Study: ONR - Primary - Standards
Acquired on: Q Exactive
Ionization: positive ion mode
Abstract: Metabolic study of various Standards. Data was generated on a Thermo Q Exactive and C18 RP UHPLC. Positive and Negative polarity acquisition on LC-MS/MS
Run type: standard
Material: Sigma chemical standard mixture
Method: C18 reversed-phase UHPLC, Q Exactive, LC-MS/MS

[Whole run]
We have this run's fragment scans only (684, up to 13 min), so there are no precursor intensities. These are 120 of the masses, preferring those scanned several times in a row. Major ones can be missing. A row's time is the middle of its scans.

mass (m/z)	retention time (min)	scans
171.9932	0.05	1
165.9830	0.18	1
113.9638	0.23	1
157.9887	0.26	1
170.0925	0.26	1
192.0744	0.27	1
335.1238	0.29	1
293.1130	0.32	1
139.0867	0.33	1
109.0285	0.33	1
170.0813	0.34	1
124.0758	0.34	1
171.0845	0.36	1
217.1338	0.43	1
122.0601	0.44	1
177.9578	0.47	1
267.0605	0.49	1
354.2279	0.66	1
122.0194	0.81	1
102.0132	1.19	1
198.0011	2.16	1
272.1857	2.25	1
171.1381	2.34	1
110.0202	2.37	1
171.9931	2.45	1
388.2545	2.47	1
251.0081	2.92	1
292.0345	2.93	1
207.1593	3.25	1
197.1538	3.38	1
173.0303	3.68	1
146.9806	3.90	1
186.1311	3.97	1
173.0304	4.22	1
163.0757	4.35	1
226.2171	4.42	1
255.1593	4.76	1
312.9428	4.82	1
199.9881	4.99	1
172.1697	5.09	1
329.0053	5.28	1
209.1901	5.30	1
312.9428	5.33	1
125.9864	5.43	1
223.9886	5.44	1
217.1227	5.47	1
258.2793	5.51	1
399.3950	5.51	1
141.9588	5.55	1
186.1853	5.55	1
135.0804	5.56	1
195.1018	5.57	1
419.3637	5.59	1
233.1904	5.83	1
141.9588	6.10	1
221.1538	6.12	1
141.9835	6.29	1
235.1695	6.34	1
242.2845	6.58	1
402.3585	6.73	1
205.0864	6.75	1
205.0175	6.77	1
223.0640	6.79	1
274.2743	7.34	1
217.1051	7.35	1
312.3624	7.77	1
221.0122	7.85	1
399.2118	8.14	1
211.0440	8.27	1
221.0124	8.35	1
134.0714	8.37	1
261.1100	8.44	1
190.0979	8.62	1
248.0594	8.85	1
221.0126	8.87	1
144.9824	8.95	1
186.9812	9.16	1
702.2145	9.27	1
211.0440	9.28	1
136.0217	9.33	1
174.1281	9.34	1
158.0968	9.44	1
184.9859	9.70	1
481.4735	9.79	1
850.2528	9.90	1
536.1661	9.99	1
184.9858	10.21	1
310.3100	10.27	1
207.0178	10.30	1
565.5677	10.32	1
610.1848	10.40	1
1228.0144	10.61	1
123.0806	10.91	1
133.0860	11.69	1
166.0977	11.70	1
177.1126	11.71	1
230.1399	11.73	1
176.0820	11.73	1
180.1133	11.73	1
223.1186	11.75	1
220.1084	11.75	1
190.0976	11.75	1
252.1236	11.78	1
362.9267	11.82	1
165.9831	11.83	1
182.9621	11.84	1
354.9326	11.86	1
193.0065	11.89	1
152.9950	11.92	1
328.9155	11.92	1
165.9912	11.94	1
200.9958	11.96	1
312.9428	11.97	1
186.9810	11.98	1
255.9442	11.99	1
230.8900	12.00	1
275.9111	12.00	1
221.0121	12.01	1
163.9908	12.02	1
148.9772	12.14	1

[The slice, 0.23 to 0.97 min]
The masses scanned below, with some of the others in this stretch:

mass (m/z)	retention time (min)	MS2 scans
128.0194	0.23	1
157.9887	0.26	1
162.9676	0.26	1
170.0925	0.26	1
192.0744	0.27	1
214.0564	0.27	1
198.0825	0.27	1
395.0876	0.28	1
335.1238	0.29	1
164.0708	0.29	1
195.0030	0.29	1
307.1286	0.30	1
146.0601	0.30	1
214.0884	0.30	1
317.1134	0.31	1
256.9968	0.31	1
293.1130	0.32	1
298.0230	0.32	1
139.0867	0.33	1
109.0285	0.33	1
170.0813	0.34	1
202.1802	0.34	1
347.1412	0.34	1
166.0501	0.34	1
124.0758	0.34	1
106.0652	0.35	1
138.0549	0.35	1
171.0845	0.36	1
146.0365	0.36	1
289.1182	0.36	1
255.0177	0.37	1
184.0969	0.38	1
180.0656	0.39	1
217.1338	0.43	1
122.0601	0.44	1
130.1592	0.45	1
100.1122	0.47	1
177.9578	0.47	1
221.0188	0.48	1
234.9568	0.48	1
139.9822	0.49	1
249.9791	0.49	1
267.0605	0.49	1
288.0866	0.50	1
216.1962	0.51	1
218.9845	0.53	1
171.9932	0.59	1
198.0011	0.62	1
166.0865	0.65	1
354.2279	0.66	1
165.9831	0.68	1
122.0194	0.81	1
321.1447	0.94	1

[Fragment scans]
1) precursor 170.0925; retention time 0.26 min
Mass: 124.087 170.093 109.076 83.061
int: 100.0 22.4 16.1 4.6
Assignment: Putatively 1-Methyl-L-histidine (C7H11N3O2, [M+H]+): Cn1cnc(CC(N)C(=O)O)c1 Ambiguous: 3-methylhistidine (Cn1cncc1CC(N)C(=O)O) fits too.

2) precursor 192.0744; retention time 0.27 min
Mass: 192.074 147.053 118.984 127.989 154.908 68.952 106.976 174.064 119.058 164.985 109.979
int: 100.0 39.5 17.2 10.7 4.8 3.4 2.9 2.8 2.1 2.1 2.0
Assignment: Elutes with scan 1, and the two masses fit one molecule, C7H11N3O2, as [M+H]+ there and [M+Na]+ here. That would make the ion C7H11N3NaO2+.
Candidates for C7H11N3O2 [M+Na]+, with the chance of each: 1-Methyl-L-histidine, Cn1cnc(CC(N)C(=O)O)c1, p=17% | Histidine methyl ester, COC(=O)C(N)Cc1c[nH]cn1, p=8% | 3-methylhistidine, Cn1cncc1CC(N)C(=O)O, p=4% | none of these, p=71%

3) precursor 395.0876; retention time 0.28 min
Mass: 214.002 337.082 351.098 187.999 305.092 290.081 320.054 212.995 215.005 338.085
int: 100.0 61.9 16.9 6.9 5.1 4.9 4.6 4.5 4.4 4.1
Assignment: Formula candidates: C12H19N4O9S+, score 0.22. Precursor loses CO2 to 351.098.

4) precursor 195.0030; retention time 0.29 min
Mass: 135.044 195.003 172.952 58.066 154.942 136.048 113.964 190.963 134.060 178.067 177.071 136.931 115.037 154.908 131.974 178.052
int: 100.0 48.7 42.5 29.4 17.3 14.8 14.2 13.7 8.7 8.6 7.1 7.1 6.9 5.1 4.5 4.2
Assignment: Ion formula C3H9NaO6P+; adduct and structure open.

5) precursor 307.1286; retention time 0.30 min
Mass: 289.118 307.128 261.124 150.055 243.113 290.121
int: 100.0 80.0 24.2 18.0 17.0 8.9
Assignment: Best ion formula, uncertain: C15H19N2O5+. (p = 0.67)

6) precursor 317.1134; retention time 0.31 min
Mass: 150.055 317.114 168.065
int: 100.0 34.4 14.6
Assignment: Ion formula C16H17N2O5+; adduct and structure open. This ion alone may not settle the call. (p = 0.94)

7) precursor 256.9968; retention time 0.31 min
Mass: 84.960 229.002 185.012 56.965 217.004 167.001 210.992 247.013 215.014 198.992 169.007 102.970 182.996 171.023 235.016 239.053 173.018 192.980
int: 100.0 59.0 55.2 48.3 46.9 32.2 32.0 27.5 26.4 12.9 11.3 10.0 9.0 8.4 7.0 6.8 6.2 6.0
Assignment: Probably not a sample metabolite as such: calcium adduct ion, CaC8H9O7+. (p = 0.89)

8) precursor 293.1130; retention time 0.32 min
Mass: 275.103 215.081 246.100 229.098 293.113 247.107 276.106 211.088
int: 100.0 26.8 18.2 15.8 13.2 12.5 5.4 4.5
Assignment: Likely formula C14H16N2O5 ([M+H]+, ion C14H17N2O5+). (p = 0.75)

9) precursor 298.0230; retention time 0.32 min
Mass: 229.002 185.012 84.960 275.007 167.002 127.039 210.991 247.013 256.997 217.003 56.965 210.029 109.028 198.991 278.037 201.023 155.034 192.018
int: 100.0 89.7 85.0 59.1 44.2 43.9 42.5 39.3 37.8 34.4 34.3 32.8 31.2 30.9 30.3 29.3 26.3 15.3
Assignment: No annotation.

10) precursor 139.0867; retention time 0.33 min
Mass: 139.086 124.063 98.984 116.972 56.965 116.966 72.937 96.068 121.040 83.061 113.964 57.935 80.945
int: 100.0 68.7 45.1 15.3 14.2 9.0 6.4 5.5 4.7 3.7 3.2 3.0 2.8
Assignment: Likely formula C7H10N2O ([M+H]+, ion C7H11N2O+).

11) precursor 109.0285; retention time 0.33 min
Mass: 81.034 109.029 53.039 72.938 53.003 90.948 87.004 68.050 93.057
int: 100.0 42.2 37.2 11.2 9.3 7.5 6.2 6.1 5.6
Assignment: Ion formula C6H5O2+; adduct and structure open. (p = 1.00).
Candidates, with the chance of each: 5-Hydroxymethyl-2-furancarboxaldehyde, O=Cc1ccc(CO)o1 as [M+H-H2O]+, p=9% | pyrylium-3-carbaldehyde, O=Cc1ccc[o+]c1 as [M]+, p=4% | 1,4-benzoquinone, O=C1C=CC(=O)C=C1 as [M+H]+, p=4% | 4-oxohexa-2,5-dienoic acid, C=CC(=O)C=CC(=O)O as [M+H-H2O]+, p=4% | none of these, p=79%

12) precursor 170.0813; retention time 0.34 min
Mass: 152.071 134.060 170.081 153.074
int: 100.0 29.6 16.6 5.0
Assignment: C8H11NO3, seen as [M+H]+; assigned to pyridoxine, Cc1ncc(CO)c(CO)c1O. (p = 0.90).
Candidates for C8H11NO3 [M+H]+, with the chance of each: pyridoxine, Cc1ncc(CO)c(CO)c1O, p=90% | none of these, p=10%

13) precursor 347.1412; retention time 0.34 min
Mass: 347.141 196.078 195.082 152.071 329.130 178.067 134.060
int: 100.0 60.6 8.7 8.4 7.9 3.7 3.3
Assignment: Formula candidates: C18H20FN2O4+, score 0.60. The first would be C18H19FN2O4 as [M+H]+. Precursor loses H2O to 329.130.

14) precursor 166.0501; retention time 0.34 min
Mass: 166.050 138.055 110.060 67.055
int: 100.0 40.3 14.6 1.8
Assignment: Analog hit: 3,4-Dihydroxymandelic acid | O=C(O)C(O)c1ccc(O)c(O)c1 | [M+H-H2O]+ | delta -0.9840 | +HN -O. Ion formula C8H8NO3+. The scaffold is a hypothesis.

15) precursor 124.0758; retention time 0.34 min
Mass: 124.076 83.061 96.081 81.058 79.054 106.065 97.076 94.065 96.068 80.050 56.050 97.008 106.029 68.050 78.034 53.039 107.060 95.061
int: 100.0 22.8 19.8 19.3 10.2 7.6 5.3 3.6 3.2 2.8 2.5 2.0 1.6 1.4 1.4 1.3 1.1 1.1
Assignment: Likely formula C7H9NO ([M+H]+, ion C7H10NO+). (p = 0.91)

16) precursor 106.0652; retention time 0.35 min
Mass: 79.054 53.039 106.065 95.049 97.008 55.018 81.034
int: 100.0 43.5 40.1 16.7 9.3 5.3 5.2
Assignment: Comes out with scan 15, and together they fit one molecule, C7H9NO, as [M+H]+ there and [M+H-H2O]+ here. That would make the ion C7H8N+.

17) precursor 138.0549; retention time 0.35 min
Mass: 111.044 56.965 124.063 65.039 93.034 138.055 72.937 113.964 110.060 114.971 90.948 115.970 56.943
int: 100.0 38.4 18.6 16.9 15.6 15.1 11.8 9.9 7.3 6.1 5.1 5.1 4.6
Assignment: Ion formula C7H8NO2+; adduct and structure open. (p = 0.93)

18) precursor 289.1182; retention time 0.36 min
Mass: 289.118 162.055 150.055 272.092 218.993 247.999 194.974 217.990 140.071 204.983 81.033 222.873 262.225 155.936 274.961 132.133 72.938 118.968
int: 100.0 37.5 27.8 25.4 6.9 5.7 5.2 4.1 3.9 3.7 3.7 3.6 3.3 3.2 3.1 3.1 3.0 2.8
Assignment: Best ion formula, uncertain: C15H17N2O4+. (p = 0.90)

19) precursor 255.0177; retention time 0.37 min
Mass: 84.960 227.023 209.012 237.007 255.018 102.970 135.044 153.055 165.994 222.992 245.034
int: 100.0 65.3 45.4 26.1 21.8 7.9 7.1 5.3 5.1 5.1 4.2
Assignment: Probably not a sample metabolite as such: calcium adduct ion, CaC9H11O6+. (p = 0.87)

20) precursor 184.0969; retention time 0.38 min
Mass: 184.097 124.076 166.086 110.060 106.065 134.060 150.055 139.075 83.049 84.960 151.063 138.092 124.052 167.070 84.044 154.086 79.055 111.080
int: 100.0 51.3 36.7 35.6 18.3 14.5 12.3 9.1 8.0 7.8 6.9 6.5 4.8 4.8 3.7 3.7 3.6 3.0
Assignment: Likely formula C9H13NO3 ([M+H]+, ion C9H14NO3+). (p = 0.86)

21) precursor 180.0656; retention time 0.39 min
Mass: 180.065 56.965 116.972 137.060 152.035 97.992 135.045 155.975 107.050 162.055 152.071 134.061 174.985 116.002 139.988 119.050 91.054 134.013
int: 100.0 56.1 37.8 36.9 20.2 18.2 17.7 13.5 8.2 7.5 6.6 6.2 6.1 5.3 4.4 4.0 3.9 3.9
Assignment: Likely formula C9H9NO3 ([M+H]+, ion C9H10NO3+).

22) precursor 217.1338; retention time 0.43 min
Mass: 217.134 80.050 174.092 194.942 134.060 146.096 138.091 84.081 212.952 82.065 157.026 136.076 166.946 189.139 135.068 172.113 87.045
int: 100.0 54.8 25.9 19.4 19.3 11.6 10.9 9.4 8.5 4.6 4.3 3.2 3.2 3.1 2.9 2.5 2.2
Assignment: Likely formula C13H16N2O ([M+H]+, ion C13H17N2O+). (p = 0.73)

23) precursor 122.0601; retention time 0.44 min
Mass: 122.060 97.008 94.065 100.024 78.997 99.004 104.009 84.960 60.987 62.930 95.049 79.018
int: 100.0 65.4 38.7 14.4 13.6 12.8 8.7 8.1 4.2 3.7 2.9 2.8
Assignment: Best ion formula, uncertain: C7H8NO+. The call may need more than this one scan.

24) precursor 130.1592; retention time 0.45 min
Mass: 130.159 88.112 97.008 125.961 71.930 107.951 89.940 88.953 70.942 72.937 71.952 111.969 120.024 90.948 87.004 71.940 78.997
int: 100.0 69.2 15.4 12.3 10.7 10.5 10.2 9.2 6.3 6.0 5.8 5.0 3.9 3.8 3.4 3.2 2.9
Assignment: Ion formula C8H20N+; adduct and structure open. (p = 0.97)

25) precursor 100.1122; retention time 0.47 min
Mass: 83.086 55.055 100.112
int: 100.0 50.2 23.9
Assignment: Ion formula C6H14N+; adduct and structure open. (p = 1.00)

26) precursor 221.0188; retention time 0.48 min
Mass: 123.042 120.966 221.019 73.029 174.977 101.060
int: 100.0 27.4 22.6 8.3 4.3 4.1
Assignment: Likely formula C5H11O6P ([M+Na]+, ion C5H11NaO6P+). (p = 1.00).
Candidates for C5H11O6P [M+Na]+, with the chance of each: (2-ethoxy-3-oxopropyl) dihydrogen phosphate, CCOC(C=O)COP(=O)(O)O, p=15% | ethyl 3-phosphonooxypropanoate, CCOC(=O)CCOP(=O)(O)O, p=13% | none of these, p=72%

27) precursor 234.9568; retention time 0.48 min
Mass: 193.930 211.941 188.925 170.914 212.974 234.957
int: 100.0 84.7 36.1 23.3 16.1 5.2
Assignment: Likely inorganic or metal-containing ion. (p = 0.80)

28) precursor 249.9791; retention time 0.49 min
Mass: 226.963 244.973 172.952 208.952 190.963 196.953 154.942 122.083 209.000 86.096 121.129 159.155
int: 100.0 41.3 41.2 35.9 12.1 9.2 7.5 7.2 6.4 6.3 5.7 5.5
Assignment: Likely inorganic or metal-containing ion. (p = 0.65)

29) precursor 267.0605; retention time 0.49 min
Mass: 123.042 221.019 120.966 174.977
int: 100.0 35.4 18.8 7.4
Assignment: [M+Na]+ of C7H17O7P; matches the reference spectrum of CCOC(OCC)C(O)COP(=O)(O)O.

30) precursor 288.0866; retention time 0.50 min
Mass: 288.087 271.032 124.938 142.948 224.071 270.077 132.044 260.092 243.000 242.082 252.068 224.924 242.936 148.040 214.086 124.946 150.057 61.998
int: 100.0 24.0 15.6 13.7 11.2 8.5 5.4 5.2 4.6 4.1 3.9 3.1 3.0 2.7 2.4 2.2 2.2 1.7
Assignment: Precursor loses H2O to 270.077, CO to 260.092, CH2O2 to 242.082, CH2O2 + H2O to 224.071.

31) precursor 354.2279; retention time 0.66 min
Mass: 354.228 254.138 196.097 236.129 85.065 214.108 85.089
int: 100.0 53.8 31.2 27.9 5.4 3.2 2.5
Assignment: Best ion formula, uncertain: C19H32NO5+. (p = 0.68)

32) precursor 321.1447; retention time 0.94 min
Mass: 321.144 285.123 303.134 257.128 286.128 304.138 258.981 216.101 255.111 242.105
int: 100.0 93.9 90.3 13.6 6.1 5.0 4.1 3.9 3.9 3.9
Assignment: Likely formula C16H20N2O5 ([M+H]+, ion C16H21N2O5+). (p = 0.72).
Candidates for C16H20N2O5 [M+H]+, with the chance of each: Cc1ncc(CO)c(Cc2nc(C)c(O)c(CO)c2CO)c1O, p=18% | O=C(O)CCC(C(=O)O)N1CC2CC(C1)c1cccc(=O)n1C2 (in silico), p=8% | none of these, p=74%

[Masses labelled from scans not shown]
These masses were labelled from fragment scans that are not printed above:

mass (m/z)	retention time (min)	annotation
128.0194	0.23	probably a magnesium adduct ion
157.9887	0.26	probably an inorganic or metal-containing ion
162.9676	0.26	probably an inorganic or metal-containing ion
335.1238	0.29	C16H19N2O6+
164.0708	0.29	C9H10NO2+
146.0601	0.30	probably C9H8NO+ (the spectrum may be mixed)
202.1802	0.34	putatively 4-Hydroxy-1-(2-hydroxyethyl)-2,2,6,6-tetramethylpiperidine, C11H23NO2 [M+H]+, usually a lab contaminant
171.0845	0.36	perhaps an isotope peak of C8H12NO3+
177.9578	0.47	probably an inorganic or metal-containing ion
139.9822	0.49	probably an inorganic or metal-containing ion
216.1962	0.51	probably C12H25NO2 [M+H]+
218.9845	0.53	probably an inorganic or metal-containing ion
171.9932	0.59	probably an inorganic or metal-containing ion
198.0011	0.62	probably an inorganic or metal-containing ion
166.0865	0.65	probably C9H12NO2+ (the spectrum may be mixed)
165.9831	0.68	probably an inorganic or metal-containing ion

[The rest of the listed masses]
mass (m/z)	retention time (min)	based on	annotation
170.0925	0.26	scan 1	putatively 1-Methyl-L-histidine or an isomer, C7H11N3O2 [M+H]+
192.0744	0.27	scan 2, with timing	probably [M+Na]+ of the molecule that gives 170.0925 (putatively 1-Methyl-L-histidine or an isomer)
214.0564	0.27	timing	probably [M+2Na-H]+ of the molecule that gives 170.0925 (putatively 1-Methyl-L-histidine or an isomer)
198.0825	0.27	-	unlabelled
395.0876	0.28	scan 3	unlabelled
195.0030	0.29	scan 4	probably C3H9NaO6P+
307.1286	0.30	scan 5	tentatively C15H19N2O5+
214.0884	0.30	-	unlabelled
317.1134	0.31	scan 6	probably C16H17N2O5+
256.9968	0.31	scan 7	probably a calcium adduct ion
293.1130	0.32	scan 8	probably C14H16N2O5 [M+H]+
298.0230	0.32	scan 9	unlabelled
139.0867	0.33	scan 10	probably C7H10N2O [M+H]+
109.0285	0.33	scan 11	C6H5O2+
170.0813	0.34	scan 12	pyridoxine, C8H11NO3 [M+H]+
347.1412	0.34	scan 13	unlabelled
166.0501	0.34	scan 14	C8H8NO3+
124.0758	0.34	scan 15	probably C7H9NO [M+H]+
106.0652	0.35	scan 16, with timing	probably [M+H-H2O]+ of the molecule that gives 124.0758 (C7H9NO)
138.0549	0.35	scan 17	C7H8NO2+
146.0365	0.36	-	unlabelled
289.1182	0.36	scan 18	tentatively C15H17N2O4+
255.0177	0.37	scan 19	probably a calcium adduct ion
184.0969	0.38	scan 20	probably C9H13NO3 [M+H]+
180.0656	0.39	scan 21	probably C9H9NO3 [M+H]+
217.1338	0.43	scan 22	probably C13H16N2O [M+H]+
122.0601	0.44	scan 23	tentatively C7H8NO+
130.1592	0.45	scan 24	C8H20N+
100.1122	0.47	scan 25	C6H14N+
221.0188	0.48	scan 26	probably C5H11O6P [M+Na]+
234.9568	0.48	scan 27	probably an inorganic or metal-containing ion
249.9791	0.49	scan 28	probably an inorganic or metal-containing ion
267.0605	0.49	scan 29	putatively CCOC(OCC)C(O)COP(=O)(O)O, C7H17O7P [M+Na]+
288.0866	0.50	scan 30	unlabelled
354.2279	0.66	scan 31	tentatively C19H32NO5+
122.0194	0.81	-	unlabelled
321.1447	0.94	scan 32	probably C16H20N2O5 [M+H]+

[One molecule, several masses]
- At 0.26 min, 3 masses probably come from one molecule, putatively 1-Methyl-L-histidine or an isomer (C7H11N3O2): 170.0925 [M+H]+, 192.0744 [M+Na]+ and 214.0564 [M+2Na-H]+.
- At 0.34 min, 2 masses probably come from one molecule, C7H9NO: 124.0758 [M+H]+ and 106.0652 [M+H-H2O]+.